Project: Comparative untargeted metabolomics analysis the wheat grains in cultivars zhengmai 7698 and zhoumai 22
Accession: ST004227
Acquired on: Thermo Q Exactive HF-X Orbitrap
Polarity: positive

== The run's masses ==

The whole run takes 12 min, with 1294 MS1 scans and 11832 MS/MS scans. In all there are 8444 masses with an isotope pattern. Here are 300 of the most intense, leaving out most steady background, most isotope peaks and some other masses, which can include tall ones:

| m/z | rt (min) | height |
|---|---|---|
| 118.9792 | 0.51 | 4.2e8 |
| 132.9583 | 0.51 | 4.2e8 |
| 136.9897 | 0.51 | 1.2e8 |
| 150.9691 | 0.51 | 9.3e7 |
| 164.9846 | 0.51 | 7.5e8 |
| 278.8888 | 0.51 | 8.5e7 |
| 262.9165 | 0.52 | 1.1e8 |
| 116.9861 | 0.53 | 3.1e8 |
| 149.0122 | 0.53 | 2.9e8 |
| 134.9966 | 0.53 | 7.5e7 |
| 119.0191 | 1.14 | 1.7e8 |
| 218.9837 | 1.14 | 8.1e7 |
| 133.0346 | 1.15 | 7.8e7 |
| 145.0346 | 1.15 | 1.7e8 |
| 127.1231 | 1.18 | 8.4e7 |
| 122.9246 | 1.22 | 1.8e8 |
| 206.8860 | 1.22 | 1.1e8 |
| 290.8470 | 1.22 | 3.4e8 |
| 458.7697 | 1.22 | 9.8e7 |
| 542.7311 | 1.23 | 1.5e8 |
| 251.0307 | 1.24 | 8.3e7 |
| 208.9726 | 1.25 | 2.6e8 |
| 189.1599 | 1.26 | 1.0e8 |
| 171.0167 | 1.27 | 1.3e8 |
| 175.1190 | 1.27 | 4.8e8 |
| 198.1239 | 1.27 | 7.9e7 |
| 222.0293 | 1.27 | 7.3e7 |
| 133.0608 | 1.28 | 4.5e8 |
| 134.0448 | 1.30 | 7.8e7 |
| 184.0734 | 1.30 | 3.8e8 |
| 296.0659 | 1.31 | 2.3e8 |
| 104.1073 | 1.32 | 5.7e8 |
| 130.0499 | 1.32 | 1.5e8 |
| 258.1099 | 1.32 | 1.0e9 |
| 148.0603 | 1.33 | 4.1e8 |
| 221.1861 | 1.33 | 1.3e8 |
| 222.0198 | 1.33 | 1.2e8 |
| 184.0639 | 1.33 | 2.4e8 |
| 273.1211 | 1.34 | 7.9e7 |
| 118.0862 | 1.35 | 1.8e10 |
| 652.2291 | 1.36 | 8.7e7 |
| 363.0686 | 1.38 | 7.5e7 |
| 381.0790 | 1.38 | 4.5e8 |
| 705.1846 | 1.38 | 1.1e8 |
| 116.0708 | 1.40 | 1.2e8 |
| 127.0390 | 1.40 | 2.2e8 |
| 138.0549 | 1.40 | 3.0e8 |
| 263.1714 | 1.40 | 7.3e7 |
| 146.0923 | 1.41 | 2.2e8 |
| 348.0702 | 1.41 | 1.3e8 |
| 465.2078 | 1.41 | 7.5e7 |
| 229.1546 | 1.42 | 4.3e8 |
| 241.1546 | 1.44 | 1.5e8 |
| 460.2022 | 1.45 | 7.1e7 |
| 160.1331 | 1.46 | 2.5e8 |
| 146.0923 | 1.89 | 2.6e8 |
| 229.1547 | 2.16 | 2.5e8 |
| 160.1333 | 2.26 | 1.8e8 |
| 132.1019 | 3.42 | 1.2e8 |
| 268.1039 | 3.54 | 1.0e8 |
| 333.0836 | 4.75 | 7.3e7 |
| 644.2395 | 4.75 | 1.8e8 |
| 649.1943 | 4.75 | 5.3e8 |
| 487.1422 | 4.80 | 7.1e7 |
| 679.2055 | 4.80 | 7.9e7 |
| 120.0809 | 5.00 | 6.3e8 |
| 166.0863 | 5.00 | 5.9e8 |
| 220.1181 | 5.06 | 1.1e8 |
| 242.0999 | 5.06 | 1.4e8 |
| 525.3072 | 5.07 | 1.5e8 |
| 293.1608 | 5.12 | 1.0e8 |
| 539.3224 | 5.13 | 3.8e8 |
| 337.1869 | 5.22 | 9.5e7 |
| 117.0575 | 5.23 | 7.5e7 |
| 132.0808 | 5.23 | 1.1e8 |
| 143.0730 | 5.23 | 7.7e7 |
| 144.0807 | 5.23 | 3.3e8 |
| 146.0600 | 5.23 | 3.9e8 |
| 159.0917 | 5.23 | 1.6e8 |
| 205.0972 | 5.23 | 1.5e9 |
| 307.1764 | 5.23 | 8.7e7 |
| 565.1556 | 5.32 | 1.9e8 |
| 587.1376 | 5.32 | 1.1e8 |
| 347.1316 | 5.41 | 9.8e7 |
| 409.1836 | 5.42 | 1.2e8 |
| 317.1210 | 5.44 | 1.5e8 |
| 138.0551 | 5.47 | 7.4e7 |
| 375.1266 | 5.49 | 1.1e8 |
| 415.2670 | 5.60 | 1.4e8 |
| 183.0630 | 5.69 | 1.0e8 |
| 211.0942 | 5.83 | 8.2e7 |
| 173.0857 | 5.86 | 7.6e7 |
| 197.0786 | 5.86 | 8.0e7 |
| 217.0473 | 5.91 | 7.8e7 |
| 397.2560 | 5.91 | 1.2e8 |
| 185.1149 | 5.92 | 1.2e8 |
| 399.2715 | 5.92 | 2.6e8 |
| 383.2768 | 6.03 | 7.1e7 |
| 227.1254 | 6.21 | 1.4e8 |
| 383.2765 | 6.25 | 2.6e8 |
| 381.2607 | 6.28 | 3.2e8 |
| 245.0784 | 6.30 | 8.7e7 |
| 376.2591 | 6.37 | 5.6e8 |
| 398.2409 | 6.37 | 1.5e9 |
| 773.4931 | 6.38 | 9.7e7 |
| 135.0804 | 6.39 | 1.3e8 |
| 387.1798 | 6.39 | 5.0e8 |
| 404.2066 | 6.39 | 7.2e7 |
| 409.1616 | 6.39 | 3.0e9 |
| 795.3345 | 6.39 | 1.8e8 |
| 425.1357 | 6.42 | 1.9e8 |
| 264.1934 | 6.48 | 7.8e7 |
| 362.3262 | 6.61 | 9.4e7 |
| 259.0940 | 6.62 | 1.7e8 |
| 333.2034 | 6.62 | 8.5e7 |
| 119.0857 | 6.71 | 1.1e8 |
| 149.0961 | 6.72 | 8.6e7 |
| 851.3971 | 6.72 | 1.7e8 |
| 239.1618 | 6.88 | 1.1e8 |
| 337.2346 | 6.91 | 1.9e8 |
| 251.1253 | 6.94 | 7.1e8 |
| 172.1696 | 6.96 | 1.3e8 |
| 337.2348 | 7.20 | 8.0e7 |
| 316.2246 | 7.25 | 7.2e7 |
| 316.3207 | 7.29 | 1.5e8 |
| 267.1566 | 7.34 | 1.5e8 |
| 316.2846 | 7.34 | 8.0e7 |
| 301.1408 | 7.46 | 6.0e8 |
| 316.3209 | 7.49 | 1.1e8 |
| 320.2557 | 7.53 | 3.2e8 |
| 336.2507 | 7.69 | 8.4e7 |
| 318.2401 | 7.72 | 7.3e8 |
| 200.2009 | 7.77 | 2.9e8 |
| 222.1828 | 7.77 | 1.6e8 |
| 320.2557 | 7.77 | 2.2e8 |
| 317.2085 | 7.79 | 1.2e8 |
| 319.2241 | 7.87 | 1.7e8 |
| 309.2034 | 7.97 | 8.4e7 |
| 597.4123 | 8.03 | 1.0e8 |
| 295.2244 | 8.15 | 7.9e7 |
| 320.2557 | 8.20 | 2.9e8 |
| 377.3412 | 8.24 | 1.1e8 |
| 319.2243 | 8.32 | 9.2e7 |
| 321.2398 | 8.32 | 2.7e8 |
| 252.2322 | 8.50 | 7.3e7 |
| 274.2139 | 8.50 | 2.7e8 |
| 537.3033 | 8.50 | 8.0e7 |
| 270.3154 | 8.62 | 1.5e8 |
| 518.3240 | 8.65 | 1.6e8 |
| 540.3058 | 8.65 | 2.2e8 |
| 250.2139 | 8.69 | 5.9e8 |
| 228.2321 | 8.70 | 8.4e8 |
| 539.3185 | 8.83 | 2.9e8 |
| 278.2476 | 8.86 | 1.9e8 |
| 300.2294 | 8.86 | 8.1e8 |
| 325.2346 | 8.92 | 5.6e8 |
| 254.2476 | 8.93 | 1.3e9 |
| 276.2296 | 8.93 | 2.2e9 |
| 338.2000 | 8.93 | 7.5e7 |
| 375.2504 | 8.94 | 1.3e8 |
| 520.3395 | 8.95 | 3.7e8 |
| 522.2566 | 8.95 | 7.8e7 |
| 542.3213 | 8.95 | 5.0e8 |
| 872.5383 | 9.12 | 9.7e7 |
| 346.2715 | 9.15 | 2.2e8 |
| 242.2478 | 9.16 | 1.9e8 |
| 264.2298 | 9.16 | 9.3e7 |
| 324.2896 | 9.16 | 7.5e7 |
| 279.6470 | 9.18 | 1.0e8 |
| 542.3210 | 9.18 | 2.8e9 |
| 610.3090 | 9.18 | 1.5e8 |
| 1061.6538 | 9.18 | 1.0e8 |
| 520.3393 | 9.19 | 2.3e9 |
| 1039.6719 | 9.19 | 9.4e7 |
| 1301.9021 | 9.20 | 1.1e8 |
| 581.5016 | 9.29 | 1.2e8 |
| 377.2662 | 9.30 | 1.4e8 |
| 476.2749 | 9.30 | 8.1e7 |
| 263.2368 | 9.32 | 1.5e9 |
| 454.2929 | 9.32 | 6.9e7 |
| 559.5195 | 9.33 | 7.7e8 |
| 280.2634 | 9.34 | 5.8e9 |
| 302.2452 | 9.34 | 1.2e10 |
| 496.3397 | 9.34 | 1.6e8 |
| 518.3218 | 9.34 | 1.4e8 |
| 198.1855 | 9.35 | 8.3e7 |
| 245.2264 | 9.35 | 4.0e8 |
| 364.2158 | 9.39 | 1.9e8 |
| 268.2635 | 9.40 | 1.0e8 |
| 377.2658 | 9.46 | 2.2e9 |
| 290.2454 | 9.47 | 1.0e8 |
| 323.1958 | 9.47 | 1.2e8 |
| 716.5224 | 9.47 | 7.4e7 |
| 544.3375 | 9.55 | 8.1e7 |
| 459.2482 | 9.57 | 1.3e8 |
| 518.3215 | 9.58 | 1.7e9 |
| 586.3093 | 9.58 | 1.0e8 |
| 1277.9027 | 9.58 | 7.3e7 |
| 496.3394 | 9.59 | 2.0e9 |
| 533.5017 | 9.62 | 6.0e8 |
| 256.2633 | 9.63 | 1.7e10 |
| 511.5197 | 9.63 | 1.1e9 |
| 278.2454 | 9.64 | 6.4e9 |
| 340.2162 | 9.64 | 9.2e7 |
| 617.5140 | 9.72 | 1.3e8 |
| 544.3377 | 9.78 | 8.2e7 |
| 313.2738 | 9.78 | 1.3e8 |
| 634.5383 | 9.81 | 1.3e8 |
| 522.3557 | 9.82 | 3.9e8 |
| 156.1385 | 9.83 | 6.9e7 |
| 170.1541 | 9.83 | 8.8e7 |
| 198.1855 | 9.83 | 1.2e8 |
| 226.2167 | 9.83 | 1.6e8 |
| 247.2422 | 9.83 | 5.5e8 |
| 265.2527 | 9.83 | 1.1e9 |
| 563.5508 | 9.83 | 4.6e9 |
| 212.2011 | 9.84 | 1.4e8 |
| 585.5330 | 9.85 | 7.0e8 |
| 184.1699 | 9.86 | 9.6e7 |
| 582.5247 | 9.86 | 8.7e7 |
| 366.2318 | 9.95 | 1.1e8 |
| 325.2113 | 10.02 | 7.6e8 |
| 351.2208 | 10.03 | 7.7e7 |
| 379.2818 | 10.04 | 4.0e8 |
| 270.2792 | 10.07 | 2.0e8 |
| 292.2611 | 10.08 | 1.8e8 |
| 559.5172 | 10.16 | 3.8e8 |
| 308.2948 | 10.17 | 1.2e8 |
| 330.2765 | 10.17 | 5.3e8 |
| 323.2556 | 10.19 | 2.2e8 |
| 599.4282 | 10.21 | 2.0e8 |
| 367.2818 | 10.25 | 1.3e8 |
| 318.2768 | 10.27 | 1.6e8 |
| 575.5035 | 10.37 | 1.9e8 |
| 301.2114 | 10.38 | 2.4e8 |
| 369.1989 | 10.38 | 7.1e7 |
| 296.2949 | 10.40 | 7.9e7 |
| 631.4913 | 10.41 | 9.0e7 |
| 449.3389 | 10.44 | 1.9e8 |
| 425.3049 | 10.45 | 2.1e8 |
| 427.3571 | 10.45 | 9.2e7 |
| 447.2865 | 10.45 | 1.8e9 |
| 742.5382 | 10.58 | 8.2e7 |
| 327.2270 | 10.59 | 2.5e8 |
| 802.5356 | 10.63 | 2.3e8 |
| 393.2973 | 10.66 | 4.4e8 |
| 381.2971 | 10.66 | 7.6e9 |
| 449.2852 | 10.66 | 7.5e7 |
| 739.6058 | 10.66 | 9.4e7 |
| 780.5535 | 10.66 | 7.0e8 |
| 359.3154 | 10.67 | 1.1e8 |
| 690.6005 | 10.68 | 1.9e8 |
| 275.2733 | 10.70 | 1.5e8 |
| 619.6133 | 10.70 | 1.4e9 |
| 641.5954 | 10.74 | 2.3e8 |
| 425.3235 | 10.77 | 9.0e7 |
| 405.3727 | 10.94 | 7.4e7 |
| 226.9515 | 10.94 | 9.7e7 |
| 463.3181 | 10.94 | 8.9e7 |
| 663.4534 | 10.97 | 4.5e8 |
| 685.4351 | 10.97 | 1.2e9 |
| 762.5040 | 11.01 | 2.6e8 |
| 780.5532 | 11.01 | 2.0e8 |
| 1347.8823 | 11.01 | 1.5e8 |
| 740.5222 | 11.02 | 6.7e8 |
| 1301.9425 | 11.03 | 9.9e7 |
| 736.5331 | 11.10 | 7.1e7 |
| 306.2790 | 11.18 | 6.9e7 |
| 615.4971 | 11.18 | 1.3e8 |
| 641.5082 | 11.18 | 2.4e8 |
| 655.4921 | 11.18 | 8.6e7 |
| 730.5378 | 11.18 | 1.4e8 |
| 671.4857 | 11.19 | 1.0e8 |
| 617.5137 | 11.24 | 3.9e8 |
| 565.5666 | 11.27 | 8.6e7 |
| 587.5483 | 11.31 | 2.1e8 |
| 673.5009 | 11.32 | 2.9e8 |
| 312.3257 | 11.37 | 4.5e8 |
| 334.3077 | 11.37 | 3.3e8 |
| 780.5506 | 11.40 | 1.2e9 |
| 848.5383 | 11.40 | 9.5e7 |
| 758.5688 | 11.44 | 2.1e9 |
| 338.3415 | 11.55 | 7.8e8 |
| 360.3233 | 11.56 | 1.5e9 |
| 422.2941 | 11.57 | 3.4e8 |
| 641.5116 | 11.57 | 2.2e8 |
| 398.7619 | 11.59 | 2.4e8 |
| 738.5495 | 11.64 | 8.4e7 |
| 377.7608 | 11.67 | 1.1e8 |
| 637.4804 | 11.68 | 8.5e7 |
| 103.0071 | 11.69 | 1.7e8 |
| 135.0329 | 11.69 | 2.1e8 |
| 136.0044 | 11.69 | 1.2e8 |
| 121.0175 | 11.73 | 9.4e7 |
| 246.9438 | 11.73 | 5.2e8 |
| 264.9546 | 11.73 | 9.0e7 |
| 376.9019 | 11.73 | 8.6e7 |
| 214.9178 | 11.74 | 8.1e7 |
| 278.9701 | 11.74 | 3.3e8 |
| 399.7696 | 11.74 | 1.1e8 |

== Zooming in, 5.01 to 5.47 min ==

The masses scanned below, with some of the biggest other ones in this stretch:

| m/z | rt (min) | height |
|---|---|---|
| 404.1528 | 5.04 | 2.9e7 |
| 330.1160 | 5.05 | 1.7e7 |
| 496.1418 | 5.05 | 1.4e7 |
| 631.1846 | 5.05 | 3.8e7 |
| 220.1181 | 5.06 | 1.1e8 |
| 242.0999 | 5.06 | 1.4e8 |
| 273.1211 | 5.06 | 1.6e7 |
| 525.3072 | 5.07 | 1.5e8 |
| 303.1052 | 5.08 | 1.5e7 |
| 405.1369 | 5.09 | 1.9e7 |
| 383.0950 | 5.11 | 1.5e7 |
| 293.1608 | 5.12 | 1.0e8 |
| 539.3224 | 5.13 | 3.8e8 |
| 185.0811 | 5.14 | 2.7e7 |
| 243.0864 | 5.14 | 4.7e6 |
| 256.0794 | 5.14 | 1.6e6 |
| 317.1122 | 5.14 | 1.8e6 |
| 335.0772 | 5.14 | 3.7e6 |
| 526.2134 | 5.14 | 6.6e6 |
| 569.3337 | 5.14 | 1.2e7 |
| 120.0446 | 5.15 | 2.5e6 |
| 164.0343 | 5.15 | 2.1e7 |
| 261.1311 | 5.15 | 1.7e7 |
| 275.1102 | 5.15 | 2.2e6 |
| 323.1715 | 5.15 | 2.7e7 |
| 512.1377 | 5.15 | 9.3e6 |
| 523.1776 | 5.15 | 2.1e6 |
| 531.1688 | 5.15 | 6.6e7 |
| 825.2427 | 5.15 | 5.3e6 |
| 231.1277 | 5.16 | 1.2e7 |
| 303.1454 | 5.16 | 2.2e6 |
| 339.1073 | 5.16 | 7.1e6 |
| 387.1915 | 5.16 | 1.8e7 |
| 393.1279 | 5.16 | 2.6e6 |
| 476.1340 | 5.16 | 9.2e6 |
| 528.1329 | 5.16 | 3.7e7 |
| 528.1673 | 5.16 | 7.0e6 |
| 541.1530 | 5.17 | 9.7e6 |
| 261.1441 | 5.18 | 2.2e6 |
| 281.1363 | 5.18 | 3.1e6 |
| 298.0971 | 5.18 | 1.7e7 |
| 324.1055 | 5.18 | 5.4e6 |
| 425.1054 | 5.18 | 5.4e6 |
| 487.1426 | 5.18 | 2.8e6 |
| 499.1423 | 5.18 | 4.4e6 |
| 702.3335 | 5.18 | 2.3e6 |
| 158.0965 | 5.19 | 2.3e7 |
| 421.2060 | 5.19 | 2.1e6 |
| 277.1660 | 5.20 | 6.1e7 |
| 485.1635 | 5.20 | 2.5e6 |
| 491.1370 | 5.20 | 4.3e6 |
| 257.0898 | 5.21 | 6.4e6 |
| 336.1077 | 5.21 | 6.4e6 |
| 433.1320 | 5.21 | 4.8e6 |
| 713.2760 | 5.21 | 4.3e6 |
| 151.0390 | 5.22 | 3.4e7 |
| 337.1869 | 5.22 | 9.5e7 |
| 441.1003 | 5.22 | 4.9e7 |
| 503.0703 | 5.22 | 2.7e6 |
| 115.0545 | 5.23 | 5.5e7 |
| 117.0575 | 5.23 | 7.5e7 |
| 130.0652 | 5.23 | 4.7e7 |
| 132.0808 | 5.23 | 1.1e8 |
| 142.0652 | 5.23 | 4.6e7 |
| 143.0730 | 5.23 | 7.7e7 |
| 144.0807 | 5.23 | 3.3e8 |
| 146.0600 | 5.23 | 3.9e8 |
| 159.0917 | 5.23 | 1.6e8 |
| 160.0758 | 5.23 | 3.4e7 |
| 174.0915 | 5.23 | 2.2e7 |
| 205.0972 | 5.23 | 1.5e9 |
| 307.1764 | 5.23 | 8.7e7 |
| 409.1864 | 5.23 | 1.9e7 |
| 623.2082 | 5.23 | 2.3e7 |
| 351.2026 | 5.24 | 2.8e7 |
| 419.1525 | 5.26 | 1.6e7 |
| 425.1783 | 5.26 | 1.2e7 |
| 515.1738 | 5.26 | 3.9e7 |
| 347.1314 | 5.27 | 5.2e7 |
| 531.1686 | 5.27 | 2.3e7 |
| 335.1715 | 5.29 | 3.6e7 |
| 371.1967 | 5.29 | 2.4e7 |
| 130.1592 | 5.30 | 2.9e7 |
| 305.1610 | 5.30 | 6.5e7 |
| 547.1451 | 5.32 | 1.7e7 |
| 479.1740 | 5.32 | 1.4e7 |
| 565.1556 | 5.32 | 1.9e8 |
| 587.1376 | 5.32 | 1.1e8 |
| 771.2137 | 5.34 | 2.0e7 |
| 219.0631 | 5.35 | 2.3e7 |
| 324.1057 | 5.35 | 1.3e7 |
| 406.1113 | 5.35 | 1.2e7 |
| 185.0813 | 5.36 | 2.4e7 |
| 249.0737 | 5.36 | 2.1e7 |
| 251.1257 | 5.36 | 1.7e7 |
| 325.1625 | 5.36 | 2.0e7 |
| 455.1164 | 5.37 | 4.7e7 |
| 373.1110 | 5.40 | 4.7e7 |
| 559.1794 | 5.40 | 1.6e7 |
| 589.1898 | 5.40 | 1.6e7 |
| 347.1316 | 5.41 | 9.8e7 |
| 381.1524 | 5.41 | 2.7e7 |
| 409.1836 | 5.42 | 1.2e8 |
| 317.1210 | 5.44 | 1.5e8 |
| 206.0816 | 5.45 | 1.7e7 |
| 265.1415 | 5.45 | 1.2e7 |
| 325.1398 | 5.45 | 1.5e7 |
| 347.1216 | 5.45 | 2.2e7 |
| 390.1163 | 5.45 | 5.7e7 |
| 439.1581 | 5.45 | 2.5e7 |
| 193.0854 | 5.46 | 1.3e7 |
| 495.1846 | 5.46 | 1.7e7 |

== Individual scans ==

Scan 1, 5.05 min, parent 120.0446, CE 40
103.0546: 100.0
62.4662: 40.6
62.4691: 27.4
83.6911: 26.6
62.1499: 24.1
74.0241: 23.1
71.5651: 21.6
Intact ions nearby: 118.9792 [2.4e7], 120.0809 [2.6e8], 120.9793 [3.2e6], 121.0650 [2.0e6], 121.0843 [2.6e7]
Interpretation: Best ion formula, uncertain: C7H6NO+. Possibly formed in the source. Much of the strong signal is not assigned to this ion. The spectrum may be mixed.

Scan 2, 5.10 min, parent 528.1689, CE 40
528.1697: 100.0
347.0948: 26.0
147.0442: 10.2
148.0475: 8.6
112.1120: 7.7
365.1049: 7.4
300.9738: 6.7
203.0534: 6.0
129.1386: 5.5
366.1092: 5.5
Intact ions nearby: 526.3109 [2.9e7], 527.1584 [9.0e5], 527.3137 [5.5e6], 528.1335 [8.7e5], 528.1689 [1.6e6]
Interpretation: C21H31NNaO13+; most likely C21H31NO13 as [M+Na]+. No structure assigned.
Fragment ions:
- 528.1697 = C21H31NNaO13+ precursor
- 365.1049 = C12H22NaO11+ (C9H9NO2 lost)
- 347.0948 = C12H20NaO10+ (C9H11NO3 lost)
- 203.0534 = C6H12NaO6+
- 147.0442 = C9H7O2+
- 112.1120 = C7H14N+

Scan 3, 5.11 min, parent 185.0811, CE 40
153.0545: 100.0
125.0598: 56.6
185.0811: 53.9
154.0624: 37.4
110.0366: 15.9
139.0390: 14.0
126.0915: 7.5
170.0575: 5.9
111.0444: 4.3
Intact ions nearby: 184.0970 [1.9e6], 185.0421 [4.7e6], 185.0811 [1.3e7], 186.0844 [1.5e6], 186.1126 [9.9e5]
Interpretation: Putatively 3,4,5-Trimethoxyphenol (C9H12O4, [M+H]+): COc1cc(O)cc(OC)c1OC.
Fragment ions:
- 185.0811 = C9H13O4+ precursor
- 154.0624 = C8H10O3+•
- 153.0545 = C8H9O3+ (CH4O lost)
- 139.0390 = C7H7O3+ (C2H6O lost)
- 125.0598 = C7H9O2+ (C2H4O2 lost)
- 111.0444 = C6H7O2+ (C3H6O2 lost)
- 110.0366 = C6H6O2+•

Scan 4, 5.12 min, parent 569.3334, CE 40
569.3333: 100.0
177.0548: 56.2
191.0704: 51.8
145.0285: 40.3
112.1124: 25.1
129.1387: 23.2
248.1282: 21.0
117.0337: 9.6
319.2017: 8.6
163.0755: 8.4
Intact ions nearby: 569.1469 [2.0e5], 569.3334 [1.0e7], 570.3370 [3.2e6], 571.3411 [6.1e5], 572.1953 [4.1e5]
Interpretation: C31H45N4O6+; most likely C31H44N4O6 as [M+H]+. No structure assigned. Likely class: Cinnamic acids and derivatives.
Structure candidates for C31H44N4O6 [M+H]+, most likely first:
- COc1cc(C=CC(=O)N(CCCN)CCCCNCCCNC(=O)C=Cc2ccc(OC)c(OC)c2)ccc1O (in silico) 0.06
- COc1cc(C=CC(=O)N(CCCN)CCCCN(CCCN)C(=O)C=Cc2ccc(OC)c(OC)c2)ccc1O (in silico) 0.05
- none of these 0.89
Fragment ions:
- 569.3333 = C31H45N4O6+ precursor
- 319.2017 = C18H27N2O3+
- 248.1282 = C14H18NO3+
- 191.0704 = C11H11O3+
- 177.0548 = C10H9O3+
- 163.0755 = C10H11O2+
- 145.0285 = C9H5O2+
- 129.1387 = C7H17N2+
- 117.0337 = C8H5O+
- 112.1124 = C7H14N+

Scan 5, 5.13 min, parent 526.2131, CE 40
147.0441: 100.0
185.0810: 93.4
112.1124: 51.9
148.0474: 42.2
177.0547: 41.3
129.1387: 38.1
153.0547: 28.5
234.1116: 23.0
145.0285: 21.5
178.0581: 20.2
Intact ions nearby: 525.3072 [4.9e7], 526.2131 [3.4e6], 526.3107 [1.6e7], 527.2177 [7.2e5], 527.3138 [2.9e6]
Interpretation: Ion formula C21H36NO14+; adduct and structure open.
Fragment ions:
- 185.0810 = C9H13O4+
- 177.0547 = C10H9O3+
- 153.0547 = C8H9O3+
- 147.0441 = C9H7O2+
- 145.0285 = C9H5O2+

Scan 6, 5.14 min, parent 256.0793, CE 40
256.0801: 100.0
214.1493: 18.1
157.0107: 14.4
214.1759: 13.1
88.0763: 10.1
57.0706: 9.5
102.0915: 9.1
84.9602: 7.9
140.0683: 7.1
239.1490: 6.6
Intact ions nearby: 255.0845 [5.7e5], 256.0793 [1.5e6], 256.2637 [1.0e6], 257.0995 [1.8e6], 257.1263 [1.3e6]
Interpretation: C9H15NNaO6+; most likely C9H15NO6 as [M+Na]+. No structure assigned. Another ion of the same compound would help confirm this.
Fragment ions:
- 256.0801 = C9H15NNaO6+ precursor
- 157.0107 = C4H6NaO5+ (C5H9NO lost)
- 140.0683 = C5H11NNaO2+ (C4H4O4 lost)
- 102.0915 = C5H12NO+ (C4H3NaO5 lost)
- 88.0763 = C4H10NO+ (C5H5NaO5 lost)
- 57.0706 = C4H9+ (C5H6NNaO6 lost)

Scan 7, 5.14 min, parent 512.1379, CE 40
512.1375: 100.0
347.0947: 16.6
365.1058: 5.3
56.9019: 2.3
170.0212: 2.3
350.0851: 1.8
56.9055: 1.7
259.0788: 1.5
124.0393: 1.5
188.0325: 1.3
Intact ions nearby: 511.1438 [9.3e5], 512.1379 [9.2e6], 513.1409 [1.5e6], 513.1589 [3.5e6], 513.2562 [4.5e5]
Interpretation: C20H27NNaO13+; most likely C20H27NO13 as [M+Na]+. No structure assigned.
Fragment ions:
- 512.1375 = C20H27NNaO13+ precursor
- 365.1058 = C12H22NaO11+ (C8H5NO2 lost)
- 350.0851 = C14H17NNaO8+ (C6H10O5 lost)
- 347.0947 = C12H20NaO10+ (C8H7NO3 lost)
- 259.0788 = C9H16NaO7+
- 188.0325 = C8H7NNaO3+
- 170.0212 = C8H5NNaO2+
- 124.0393 = C6H6NO2+

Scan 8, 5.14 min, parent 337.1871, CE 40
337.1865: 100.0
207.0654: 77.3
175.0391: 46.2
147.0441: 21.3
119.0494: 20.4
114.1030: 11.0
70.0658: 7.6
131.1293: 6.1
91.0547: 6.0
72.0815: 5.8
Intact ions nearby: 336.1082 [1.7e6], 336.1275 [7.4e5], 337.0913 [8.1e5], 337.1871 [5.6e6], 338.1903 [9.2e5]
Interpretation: Tentatively Sinapoylagmatine, COc1cc(C=CC(=O)NCCCCN=C(N)N)cc(OC)c1O (C16H24N4O4, [M+H]+). Likely class: Cinnamic acids and derivatives.
Structure candidates for C16H24N4O4 [M+H]+, most likely first:
- Sinapoylagmatine, COc1cc(C=CC(=O)NCCCCN=C(N)N)cc(OC)c1O 0.64
- none of these 0.36
Fragment ions:
- 337.1865 = C16H25N4O4+ precursor
- 207.0654 = C11H11O4+ (C5H14N4 lost)
- 175.0391 = C10H7O3+ (C6H18N4O lost)
- 147.0441 = C9H7O2+ (C7H18N4O2 lost)
- 131.1293 = C5H15N4+
- 119.0494 = C8H7O+
- 114.1030 = C5H12N3+
- 91.0547 = C7H7+
- 72.0815 = C4H10N+
- 70.0658 = C4H8N+

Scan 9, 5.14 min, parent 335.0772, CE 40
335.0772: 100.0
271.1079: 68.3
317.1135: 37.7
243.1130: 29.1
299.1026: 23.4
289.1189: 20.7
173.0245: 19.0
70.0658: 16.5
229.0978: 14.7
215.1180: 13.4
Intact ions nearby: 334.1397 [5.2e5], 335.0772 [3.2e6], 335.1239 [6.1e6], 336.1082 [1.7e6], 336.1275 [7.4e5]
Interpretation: Reads as metal adduct ion. The spectrum may be mixed.

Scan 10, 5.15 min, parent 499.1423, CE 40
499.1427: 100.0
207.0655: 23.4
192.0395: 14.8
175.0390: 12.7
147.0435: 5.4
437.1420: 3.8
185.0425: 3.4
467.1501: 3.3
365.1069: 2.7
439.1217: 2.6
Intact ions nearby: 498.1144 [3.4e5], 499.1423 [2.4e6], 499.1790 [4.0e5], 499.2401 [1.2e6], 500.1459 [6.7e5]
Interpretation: Tentatively COc1cc(O)cc(OC)c1OC1OC(COC(=O)CC(C)(O)CC(=O)O)C(O)C(O)C1O or a related isomer (C20H28O13, [M+Na]+).
Structure candidates for C20H28O13 [M+Na]+, most likely first:
- COc1cc(O)cc(OC)c1OC1OC(COC(=O)CC(C)(O)CC(=O)O)C(O)C(O)C1O 0.13
- none of these 0.87
Fragment ions:
- 499.1427 = C20H28NaO13+ precursor
- 439.1217 = C18H24NaO11+ (C2H4O2 lost)
- 437.1420 = C19H26NaO10+ (CH2O3 lost)
- 365.1069 = C12H22NaO11+ (C8H6O2 lost)
- 207.0655 = C11H11O4+
- 192.0395 = C8H9NaO4+•
- 185.0425 = C6H10NaO5+
- 175.0390 = C10H7O3+

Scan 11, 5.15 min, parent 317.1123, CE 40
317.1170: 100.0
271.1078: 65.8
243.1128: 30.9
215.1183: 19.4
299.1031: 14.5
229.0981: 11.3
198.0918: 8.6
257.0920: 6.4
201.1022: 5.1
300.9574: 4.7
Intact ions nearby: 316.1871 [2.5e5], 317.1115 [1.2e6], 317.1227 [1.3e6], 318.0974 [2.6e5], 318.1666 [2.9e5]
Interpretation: Candidate ion formulas, none certain: C16H17N2O5+, score 0.80; C12H23NaO6P+, score 0.17. Top candidate: [M+H]+ of C16H16N2O5. If C16H17N2O5+: peaks explained: 299.1031 C16H15N2O4+, 271.1078 C15H15N2O3+, 257.0920 C14H13N2O3+, 243.1128 C14H15N2O2+, 229.0981 C13H13N2O2+, 215.1183 C13H15N2O+, 201.1022 C12H13N2O+, 198.0918 C13H12NO+. Neutral losses: CH2O2 to 271.1078, C2H2O3 to 243.1128. The spectrum may be mixed.

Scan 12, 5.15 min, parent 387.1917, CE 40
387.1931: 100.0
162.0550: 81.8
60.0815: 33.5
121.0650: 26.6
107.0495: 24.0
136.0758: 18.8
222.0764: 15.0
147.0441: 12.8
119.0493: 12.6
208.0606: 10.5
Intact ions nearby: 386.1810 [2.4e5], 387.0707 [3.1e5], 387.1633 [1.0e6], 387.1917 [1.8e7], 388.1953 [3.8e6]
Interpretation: C21H27N2O5+; most likely C21H27N2O5 as [M]+. No structure assigned.
Structure candidates for C21H27N2O5 [M]+, most likely first:
- C[N+](C)(C)C(Cc1ccc(O)cc1)C(=O)NC(Cc1ccc(O)cc1)C(=O)O (in silico) 0.22
- none of these 0.78
Fragment ions:
- 387.1931 = C21H27N2O5+ precursor
- 222.0764 = C11H12NO4+ (C10H15NO lost)
- 208.0606 = C10H10NO4+ (C11H17NO lost)
- 162.0550 = C9H8NO2+
- 147.0441 = C9H7O2+
- 136.0758 = C8H10NO+
- 121.0650 = C8H9O+
- 119.0493 = C8H7O+
- 107.0495 = C7H7O+
- 60.0815 = C3H10N+

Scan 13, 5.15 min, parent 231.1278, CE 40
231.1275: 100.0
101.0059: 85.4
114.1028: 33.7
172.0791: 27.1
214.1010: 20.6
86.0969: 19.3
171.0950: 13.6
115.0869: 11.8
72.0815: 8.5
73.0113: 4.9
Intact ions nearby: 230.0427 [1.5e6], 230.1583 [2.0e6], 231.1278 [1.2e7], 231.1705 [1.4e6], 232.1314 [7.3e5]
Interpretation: C9H19N4OS+; most likely C9H18N4OS as [M+H]+. No structure assigned.
Structure candidates for C9H18N4OS [M+H]+, most likely first:
- CSC=CC(=O)NCCCCNC(=N)N (in silico) 0.16
- CSC=CC(=O)NC(=N)NCCCCN (in silico) 0.04
- none of these 0.80
Fragment ions:
- 231.1275 = C9H19N4OS+ precursor
- 214.1010 = C9H16N3OS+ (NH3 lost)
- 172.0791 = C8H14NOS+ (CH5N3 lost)
- 171.0950 = C8H15N2S+ (CH4N2O lost)
- 115.0869 = C5H11N2O+ (C4H8N2S lost)
- 114.1028 = C5H12N3+ (C4H7NOS lost)
- 101.0059 = C4H5OS+ (C5H14N4 lost)
- 86.0969 = C5H12N+ (C4H7N3OS lost)
- 73.0113 = C3H5S+ (C6H14N4O lost)
- 72.0815 = C4H10N+ (C5H9N3OS lost)

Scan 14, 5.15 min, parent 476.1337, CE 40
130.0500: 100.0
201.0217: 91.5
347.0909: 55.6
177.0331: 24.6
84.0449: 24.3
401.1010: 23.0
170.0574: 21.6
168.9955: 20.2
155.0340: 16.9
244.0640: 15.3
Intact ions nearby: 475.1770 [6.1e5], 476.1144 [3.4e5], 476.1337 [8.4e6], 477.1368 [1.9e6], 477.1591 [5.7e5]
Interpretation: C18H26N3O10S+; most likely C18H25N3O10S as [M+H]+. No structure assigned. Likely class: Carboxylic acids and derivatives.
Fragment ions:
- 401.1010 = C16H21N2O8S+ (C2H5NO2 lost)
- 347.0909 = C13H19N2O7S+ (C5H7NO3 lost)
- 244.0640 = C10H14NO4S+
- 201.0217 = C8H9O4S+
- 170.0574 = C6H8N3O3+
- 168.9955 = C7H5O3S+
- 155.0340 = C7H7O4+
- 130.0500 = C5H8NO3+
- 84.0449 = C4H6NO+

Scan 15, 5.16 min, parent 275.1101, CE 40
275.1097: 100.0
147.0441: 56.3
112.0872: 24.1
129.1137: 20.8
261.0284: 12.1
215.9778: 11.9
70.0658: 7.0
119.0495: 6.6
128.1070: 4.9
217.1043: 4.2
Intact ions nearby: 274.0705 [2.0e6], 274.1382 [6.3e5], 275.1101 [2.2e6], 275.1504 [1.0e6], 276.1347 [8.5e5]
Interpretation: By mass alone: 129.1137 C5H13N4+, 112.0872 C5H10N3+, 70.0658 C4H8N+. The spectrum may be mixed.

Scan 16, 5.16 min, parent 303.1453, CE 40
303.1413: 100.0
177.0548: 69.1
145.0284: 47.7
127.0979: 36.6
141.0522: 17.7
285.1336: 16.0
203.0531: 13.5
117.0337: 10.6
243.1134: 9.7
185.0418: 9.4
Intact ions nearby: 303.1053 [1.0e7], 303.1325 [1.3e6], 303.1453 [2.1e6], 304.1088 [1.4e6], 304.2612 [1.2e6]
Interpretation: C15H19N4O3+; most likely C15H18N4O3 as [M+H]+. No structure assigned. The spectrum may be mixed.
Fragment ions:
- 243.1134 = C14H15N2O2+ (CH4N2O lost)
- 177.0548 = C10H9O3+ (C5H10N4 lost)
- 145.0284 = C9H5O2+ (C6H14N4O lost)
- 127.0979 = C5H11N4+ (C10H8O3 lost)
- 117.0337 = C8H5O+ (C7H14N4O2 lost)

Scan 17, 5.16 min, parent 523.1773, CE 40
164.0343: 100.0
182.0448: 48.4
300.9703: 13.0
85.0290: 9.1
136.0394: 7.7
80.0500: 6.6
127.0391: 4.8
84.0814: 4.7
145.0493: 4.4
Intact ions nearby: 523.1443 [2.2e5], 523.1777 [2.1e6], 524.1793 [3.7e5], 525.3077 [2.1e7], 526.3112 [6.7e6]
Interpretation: [M+NH4]+ of C20H27NO14; probably DIBOA + O-Hex-Hex, O=C1C(OC2OC(CO)C(OC3OC(CO)C(O)C(O)C3O)C(O)C2O)Oc2ccccc2N1O or a near isomer.
Structure candidates for C20H27NO14 [M+NH4]+, most likely first:
- DIBOA + O-Hex-Hex, O=C1C(OC2OC(CO)C(OC3OC(CO)C(O)C(O)C3O)C(O)C2O)Oc2ccccc2N1O 0.36
- O=C1C(OC2OC(COC3OC(CO)C(O)C(O)C3O)C(O)C(O)C2O)Oc2ccccc2N1O (in silico) 0.03
- none of these 0.61
Fragment ions:
- 182.0448 = C8H8NO4+
- 164.0343 = C8H6NO3+
- 145.0493 = C6H9O4+
- 136.0394 = C7H6NO2+
- 127.0391 = C6H7O3+
- 85.0290 = C4H5O2+
- 84.0814 = C5H10N+
- 80.0500 = C5H6N+

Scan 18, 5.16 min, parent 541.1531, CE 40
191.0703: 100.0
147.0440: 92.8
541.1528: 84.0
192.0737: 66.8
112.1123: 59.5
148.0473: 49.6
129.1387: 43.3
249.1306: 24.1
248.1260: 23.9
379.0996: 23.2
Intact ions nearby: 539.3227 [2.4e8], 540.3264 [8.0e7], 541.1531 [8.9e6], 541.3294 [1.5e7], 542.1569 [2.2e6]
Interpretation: By mass alone: 129.1387 C7H17N2+, 112.1123 C7H14N+. The spectrum may be mixed.

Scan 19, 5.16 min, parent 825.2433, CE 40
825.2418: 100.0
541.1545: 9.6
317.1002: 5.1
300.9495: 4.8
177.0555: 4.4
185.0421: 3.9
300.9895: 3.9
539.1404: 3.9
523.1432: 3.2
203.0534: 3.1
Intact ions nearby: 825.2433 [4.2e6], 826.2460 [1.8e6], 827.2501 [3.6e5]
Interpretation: Best ion formula, uncertain: C35H46NaO21+.
Fragment ions:
- 825.2418 = C35H46NaO21+ precursor
- 523.1432 = C22H28NaO13+
- 317.1002 = C15H18NaO6+
- 203.0534 = C6H12NaO6+
- 185.0421 = C6H10NaO5+
- 177.0555 = C10H9O3+

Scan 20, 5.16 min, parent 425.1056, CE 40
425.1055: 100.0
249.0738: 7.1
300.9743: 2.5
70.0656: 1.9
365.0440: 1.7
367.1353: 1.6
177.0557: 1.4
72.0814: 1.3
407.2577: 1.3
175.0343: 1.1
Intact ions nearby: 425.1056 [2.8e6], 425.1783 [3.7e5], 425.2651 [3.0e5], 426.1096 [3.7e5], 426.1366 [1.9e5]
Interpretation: Neutral losses: C6H8O6 to 249.0738. By mass alone: 72.0814 C4H10N+, 70.0656 C4H8N+.

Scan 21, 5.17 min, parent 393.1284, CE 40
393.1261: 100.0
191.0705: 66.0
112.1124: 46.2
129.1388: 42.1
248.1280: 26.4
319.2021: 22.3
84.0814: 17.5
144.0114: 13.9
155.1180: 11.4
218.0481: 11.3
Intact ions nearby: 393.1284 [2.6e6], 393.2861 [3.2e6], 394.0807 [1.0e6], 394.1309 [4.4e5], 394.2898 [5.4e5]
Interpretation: Best ion formula, uncertain: C16H22N2NaO8+. Another ion of the same compound would help confirm this. The spectrum may be mixed.
Fragment ions:
- 393.1261 = C16H22N2NaO8+ precursor
- 248.1280 = C14H18NO3+ (C2H4NNaO5 lost)
- 191.0705 = C11H11O3+
- 155.1180 = C8H15N2O+
- 129.1388 = C7H17N2+
- 112.1124 = C7H14N+
- 84.0814 = C5H10N+

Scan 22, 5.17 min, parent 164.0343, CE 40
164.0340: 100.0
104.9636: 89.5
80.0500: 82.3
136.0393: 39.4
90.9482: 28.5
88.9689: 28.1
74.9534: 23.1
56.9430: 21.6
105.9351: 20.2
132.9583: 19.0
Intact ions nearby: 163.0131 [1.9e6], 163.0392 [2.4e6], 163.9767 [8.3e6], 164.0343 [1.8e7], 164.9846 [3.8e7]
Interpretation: Best ion formula, uncertain: C8H6NO3+. Much of the strong signal is not assigned to this ion.

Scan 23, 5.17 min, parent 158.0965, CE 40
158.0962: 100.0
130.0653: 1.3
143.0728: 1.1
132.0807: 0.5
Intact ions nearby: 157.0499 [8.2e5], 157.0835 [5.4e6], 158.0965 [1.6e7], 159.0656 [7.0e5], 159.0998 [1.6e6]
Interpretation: Ion formula C11H12N+; adduct and structure open.
Fragment ions:
- 158.0962 = C11H12N+ precursor
- 143.0728 = C10H9N+•
- 132.0807 = C9H10N+ (C2H2 lost)
- 130.0653 = C9H8N+ (C2H4 lost)

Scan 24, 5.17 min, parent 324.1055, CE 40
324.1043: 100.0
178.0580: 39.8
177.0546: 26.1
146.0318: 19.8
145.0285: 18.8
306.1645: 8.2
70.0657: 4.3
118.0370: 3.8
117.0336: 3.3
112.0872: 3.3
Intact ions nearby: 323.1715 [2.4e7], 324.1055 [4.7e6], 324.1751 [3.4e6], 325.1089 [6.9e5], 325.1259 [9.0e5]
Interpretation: By mass alone: 112.0872 C5H10N3+, 70.0657 C4H8N+.

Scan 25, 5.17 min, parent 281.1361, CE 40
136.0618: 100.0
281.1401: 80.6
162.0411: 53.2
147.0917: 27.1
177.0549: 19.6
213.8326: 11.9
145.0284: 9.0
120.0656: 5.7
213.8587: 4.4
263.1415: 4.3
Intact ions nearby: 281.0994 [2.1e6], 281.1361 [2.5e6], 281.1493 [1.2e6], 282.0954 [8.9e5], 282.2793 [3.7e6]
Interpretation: Candidate ion formulas, none certain: C11H17N6O3+, score 0.26. By mass alone: 147.0917 C9H11N2+, 120.0656 C4H10NO3+. The spectrum may be mixed.

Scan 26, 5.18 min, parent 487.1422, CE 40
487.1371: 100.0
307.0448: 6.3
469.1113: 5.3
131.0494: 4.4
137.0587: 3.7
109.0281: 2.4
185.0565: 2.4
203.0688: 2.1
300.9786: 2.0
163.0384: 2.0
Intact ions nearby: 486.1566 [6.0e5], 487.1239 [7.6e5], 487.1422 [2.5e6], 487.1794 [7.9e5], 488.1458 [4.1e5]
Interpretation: Neutral losses: C12H20O10 to 163.0384.

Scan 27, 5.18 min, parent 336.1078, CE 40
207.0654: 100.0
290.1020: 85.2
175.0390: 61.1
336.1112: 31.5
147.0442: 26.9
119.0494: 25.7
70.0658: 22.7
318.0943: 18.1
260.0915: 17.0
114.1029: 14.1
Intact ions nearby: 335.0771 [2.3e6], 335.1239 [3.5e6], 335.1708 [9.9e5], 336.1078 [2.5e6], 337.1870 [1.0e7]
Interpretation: Ion formula C16H18NO7+; adduct and structure open.
Fragment ions:
- 336.1112 = C16H18NO7+ precursor
- 290.1020 = C15H16NO5+ (CH2O2 lost)
- 260.0915 = C14H14NO4+ (C2H4O3 lost)
- 207.0654 = C11H11O4+ (C5H7NO3 lost)
- 175.0390 = C10H7O3+ (C6H11NO4 lost)
- 147.0442 = C9H7O2+ (C7H11NO5 lost)
- 119.0494 = C8H7O+
- 70.0658 = C4H8N+

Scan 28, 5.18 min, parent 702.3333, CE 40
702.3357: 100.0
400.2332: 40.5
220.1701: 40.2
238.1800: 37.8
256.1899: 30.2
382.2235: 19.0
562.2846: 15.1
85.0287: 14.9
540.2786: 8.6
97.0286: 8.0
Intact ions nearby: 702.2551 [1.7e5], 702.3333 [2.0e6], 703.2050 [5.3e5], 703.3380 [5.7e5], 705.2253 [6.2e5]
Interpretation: By mass alone: 97.0286 C5H5O2+, 85.0287 C4H5O2+.

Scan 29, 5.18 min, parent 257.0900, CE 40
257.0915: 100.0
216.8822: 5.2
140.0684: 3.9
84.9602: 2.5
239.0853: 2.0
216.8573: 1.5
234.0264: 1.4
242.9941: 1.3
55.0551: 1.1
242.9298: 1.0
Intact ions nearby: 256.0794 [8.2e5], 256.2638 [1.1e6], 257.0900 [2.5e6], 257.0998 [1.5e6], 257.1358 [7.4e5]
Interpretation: Ion formula C12H14N2NaO3+; adduct and structure open. Another ion of the same compound would help confirm this. The spectrum may be mixed.

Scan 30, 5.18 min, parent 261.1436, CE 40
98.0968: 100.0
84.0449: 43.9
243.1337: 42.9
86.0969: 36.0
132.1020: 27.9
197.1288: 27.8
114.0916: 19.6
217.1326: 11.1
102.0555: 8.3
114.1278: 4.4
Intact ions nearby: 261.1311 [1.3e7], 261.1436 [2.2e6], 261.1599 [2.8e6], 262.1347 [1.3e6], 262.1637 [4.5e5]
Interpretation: C11H21N2O5+; most likely C11H20N2O5 as [M+H]+. No structure assigned.
Structure candidates for C11H20N2O5 [M+H]+, most likely first:
- CC(=O)NCCCCNC(CCC(=O)O)C(=O)O 0.06
- Glu-Leu, CC(C)CC(NC(=O)C(N)CCC(=O)O)C(=O)O 0.04
- none of these 0.90
Fragment ions:
- 243.1337 = C11H19N2O4+ (H2O lost)
- 197.1288 = C10H17N2O2+ (CH2O2 + H2O lost)
- 132.1020 = C6H14NO2+ (C5H7NO3 lost)
- 114.1278 = C7H16N+ (C4H5NO5 lost)
- 114.0916 = C6H12NO+ (C5H9NO4 lost)
- 102.0555 = C4H8NO2+ (C7H13NO3 lost)
- 98.0968 = C6H12N+ (C5H9NO5 lost)
- 86.0969 = C5H12N+ (C6H9NO5 lost)
- 84.0449 = C4H6NO+ (C7H15NO4 lost)

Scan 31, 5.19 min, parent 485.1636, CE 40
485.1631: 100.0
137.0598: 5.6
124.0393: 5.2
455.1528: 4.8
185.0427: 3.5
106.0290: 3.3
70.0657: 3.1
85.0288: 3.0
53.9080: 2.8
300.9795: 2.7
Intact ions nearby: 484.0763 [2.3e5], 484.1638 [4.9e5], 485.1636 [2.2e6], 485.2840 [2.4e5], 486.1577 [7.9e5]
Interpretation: Neutral losses: CH2O to 455.1528. By mass alone: 85.0288 C4H5O2+, 70.0657 C4H8N+.

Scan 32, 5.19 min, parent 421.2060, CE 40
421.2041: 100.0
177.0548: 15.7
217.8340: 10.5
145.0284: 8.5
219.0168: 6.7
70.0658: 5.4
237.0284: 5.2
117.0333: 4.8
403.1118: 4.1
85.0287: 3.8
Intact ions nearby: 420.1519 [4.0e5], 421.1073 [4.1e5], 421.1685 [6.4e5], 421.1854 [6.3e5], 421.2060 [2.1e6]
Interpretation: By mass alone: 85.0287 C4H5O2+, 70.0658 C4H8N+.

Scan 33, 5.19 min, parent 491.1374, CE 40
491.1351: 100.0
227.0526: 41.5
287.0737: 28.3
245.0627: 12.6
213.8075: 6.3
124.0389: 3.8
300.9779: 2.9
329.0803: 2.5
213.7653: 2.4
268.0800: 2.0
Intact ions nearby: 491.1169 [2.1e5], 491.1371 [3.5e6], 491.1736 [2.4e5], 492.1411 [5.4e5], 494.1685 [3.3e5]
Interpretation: Candidate ion formulas, none certain: C23H22F3N4O3S+, score 0.16.

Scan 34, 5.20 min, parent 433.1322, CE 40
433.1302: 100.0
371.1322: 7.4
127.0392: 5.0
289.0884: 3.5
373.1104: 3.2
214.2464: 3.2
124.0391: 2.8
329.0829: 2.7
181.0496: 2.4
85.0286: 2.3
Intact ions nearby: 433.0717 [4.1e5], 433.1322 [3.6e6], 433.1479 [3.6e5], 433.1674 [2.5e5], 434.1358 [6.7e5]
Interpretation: By mass alone: 127.0392 C6H7O3+, 85.0286 C4H5O2+.

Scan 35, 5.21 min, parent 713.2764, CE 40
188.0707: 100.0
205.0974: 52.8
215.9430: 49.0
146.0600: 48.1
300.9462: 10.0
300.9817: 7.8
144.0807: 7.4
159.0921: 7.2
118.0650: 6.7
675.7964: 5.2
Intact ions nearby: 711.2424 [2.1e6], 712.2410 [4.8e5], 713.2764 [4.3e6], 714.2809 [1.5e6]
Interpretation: Candidate ion formulas, none certain: C26H46N6O15P+, score 0.20. By mass alone: 159.0921 C10H11N2+, 144.0807 C10H10N+, 118.0650 C8H8N+.

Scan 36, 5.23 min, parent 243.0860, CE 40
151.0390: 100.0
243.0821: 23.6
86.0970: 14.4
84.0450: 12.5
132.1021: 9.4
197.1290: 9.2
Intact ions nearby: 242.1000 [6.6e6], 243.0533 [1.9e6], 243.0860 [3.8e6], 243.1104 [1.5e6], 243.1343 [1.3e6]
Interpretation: By mass alone: 84.0450 C4H6NO+. The spectrum may be mixed.

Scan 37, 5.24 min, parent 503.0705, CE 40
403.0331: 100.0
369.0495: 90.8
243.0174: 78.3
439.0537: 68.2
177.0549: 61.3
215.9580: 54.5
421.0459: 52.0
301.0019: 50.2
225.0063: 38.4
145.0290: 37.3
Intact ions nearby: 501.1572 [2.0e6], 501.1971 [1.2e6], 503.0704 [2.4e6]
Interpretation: Unassigned.

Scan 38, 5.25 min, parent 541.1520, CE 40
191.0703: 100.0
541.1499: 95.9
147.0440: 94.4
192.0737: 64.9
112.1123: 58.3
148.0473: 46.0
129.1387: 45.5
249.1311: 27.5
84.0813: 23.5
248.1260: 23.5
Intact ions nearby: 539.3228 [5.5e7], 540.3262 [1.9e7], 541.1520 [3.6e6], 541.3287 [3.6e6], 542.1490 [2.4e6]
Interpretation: Comes out with scan 19, whose fragments include this mass, so it may be a piece broken off in the ion source. Going by this scan only: By mass alone: 129.1387 C7H17N2+, 112.1123 C7H14N+, 84.0813 C5H10N+. The spectrum may be mixed.

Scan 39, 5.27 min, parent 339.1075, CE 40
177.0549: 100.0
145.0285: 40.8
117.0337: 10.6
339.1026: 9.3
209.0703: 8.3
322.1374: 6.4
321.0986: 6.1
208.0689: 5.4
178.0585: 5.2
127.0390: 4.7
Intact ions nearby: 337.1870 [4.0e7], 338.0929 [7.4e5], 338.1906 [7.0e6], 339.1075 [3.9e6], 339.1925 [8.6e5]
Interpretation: Tentatively HY-N2723, COc1cc(C=CC(=O)OCC2OC(O)C(O)C(O)C2O)ccc1O or a related isomer (C16H20O9, [M+H-H2O]+). Likely class: Cinnamic acids and derivatives.
Structure candidates for C16H20O9 [M+H-H2O]+, most likely first:
- HY-N2723, COc1cc(C=CC(=O)OCC2OC(O)C(O)C(O)C2O)ccc1O 0.19
- Feruloyl Hexoside, COc1cc(C=CC(=O)OC2OC(CO)C(O)C(O)C2O)ccc1O 0.14
- none of these 0.67
Fragment ions:
- 321.0986 = C16H17O7+ (H2O lost)
- 177.0549 = C10H9O3+ (C6H10O5 lost)
- 145.0285 = C9H5O2+ (C7H14O6 lost)
- 127.0390 = C6H7O3+
- 117.0337 = C8H5O+

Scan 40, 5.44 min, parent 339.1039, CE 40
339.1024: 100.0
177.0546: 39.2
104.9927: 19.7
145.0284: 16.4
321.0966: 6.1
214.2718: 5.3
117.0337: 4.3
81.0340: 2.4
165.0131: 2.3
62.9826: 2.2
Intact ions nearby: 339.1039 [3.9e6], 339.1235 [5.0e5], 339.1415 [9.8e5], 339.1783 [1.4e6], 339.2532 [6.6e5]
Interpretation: By mass alone: 81.0340 C5H5O+. The spectrum may be mixed.

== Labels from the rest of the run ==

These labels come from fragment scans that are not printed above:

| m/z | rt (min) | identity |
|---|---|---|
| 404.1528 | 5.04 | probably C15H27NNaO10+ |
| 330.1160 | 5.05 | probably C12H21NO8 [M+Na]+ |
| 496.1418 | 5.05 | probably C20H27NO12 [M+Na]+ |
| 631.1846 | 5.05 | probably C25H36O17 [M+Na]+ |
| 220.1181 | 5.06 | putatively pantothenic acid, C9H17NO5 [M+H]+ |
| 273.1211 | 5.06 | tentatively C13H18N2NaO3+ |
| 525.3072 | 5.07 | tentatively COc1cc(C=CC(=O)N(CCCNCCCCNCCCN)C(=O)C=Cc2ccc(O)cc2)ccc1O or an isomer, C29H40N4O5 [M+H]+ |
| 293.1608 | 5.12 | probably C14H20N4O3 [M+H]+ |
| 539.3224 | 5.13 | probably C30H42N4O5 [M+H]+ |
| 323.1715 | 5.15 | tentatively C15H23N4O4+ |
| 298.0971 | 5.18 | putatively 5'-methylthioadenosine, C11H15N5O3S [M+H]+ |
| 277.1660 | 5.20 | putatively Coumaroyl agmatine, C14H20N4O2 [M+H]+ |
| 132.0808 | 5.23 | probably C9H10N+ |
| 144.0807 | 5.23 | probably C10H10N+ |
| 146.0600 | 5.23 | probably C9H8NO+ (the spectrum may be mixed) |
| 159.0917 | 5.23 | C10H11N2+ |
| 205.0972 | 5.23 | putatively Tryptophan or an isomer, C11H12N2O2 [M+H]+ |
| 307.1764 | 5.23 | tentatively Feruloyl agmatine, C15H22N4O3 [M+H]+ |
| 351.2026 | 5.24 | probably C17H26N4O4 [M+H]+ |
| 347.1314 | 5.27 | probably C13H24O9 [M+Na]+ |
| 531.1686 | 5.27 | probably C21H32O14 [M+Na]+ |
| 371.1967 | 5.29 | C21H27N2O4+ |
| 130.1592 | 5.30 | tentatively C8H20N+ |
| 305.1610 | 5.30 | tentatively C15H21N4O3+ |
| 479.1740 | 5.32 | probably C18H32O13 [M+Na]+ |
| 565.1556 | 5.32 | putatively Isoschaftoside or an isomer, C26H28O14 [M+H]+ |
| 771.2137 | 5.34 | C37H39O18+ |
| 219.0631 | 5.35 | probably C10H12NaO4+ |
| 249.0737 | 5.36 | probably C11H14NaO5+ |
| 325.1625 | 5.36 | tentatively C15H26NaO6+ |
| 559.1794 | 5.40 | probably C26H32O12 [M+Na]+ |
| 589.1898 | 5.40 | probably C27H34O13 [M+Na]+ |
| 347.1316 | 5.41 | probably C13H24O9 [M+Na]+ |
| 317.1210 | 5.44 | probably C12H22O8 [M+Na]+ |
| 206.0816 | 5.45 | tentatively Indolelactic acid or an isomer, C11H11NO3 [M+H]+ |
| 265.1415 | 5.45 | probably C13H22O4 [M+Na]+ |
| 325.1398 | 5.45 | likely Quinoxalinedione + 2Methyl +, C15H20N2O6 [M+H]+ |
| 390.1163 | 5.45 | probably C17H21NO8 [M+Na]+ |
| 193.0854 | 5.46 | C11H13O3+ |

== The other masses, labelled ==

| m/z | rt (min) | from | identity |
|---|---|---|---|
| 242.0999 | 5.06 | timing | probably [M+Na]+ of the molecule that gives 220.1181 (putatively pantothenic acid) |
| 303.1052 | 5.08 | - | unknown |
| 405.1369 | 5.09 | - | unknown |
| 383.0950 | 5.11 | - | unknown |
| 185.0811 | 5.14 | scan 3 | putatively 3,4,5-Trimethoxyphenol, C9H12O4 [M+H]+ |
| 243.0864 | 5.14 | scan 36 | unknown |
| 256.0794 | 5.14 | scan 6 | probably C9H15NO6 [M+Na]+ |
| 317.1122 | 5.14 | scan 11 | unknown |
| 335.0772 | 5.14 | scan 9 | probably a metal adduct ion |
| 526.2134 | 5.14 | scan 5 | C21H36NO14+ |
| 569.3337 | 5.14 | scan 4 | probably C31H44N4O6 [M+H]+ |
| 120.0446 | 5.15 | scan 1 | tentatively C7H6NO+ (the spectrum may be mixed) |
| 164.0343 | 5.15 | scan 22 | tentatively C8H6NO3+ (the spectrum may be mixed) |
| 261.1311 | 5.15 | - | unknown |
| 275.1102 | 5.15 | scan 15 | unknown |
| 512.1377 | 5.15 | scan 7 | probably C20H27NO13 [M+Na]+ |
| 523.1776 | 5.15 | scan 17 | likely DIBOA + O-Hex-Hex or an isomer, C20H27NO14 [M+NH4]+ |
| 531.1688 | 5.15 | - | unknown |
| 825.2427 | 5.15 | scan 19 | tentatively C35H46NaO21+ |
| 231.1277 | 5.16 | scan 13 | probably C9H18N4OS [M+H]+ |
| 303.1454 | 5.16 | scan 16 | probably C15H18N4O3 [M+H]+ (the spectrum may be mixed) |
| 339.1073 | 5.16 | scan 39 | tentatively HY-N2723 or an isomer, C16H20O9 [M+H-H2O]+ |
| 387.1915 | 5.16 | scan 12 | probably C21H27N2O5 [M]+ |
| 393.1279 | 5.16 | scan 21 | tentatively C16H22N2NaO8+ (the spectrum may be mixed) |
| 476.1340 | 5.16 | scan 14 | probably C18H25N3O10S [M+H]+ |
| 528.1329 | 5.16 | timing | probably [M+Na]+ of the molecule that gives 523.1776 (likely DIBOA + O-Hex-Hex or an isomer) |
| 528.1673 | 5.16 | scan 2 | probably C21H31NO13 [M+Na]+ |
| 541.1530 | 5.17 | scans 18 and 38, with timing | probably an in-source fragment of the molecule that gives 825.2427 (tentatively C35H46NaO21+) |
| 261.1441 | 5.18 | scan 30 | probably C11H20N2O5 [M+H]+ |
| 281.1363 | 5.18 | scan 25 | unknown |
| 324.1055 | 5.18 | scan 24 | unknown |
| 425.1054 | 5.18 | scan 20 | unknown |
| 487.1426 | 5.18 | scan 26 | unknown |
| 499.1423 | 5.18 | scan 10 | tentatively COc1cc(O)cc(OC)c1OC1OC(COC(=O)CC(C)(O)CC(=O)O)C(O)C(O)C1O or an isomer, C20H28O13 [M+Na]+ |
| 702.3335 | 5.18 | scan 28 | unknown |
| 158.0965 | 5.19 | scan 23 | C11H12N+ |
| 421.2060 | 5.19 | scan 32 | unknown |
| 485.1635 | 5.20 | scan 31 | unknown |
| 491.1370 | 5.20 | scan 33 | unknown |
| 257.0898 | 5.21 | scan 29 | probably C12H14N2NaO3+ (the spectrum may be mixed) |
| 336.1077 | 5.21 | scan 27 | C16H18NO7+ |
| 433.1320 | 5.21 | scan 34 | unknown |
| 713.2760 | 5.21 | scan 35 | unknown |
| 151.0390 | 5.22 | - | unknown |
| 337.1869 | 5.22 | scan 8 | tentatively Sinapoylagmatine, C16H24N4O4 [M+H]+ |
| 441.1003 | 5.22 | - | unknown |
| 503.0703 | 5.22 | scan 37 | unknown |
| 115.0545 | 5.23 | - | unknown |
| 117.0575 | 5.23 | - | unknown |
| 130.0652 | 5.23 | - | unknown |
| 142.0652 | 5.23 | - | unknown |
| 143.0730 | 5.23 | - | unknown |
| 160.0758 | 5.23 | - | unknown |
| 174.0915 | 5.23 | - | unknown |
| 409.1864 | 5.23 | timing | probably [2M+H]+ of the molecule that gives 205.0972 (putatively Tryptophan or an isomer) |
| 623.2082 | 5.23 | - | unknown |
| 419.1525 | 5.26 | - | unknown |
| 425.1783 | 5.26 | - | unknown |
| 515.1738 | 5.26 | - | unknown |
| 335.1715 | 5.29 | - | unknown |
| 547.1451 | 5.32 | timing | probably [M+H-H2O]+ of the molecule that gives 565.1556 (putatively Isoschaftoside or an isomer) |
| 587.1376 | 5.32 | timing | probably [M+Na]+ of the molecule that gives 565.1556 (putatively Isoschaftoside or an isomer) |
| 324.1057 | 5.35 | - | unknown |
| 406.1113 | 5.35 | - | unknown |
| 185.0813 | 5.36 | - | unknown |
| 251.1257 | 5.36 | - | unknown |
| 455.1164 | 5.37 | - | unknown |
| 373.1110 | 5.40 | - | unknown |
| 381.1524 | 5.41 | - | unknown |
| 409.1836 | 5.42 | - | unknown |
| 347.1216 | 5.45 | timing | probably [M+Na]+ of the molecule that gives 325.1398 (likely Quinoxalinedione + 2Methyl +) |
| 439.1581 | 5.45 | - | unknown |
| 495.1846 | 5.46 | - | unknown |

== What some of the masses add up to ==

- At 5.06 min, 2 masses probably come from one molecule, putatively pantothenic acid (C9H17NO5): 220.1181 [M+H]+ and 242.0999 [M+Na]+.
- At 5.15 min, 2 masses probably come from one molecule, likely DIBOA + O-Hex-Hex or an isomer (C20H27NO14): 523.1776 [M+NH4]+ and 528.1329 [M+Na]+.
- At 5.23 min, 2 masses probably come from one molecule, putatively Tryptophan or an isomer (C11H12N2O2): 205.0972 [M+H]+ and 409.1864 [2M+H]+.
- At 5.32 min, 3 masses probably come from one molecule, putatively Isoschaftoside or an isomer (C26H28O14): 565.1556 [M+H]+, 587.1376 [M+Na]+ and 547.1451 [M+H-H2O]+.
- At 5.45 min, 2 masses probably come from one molecule, likely Quinoxalinedione + 2Methyl + (C15H20N2O6): 325.1398 [M+H]+ and 347.1216 [M+Na]+.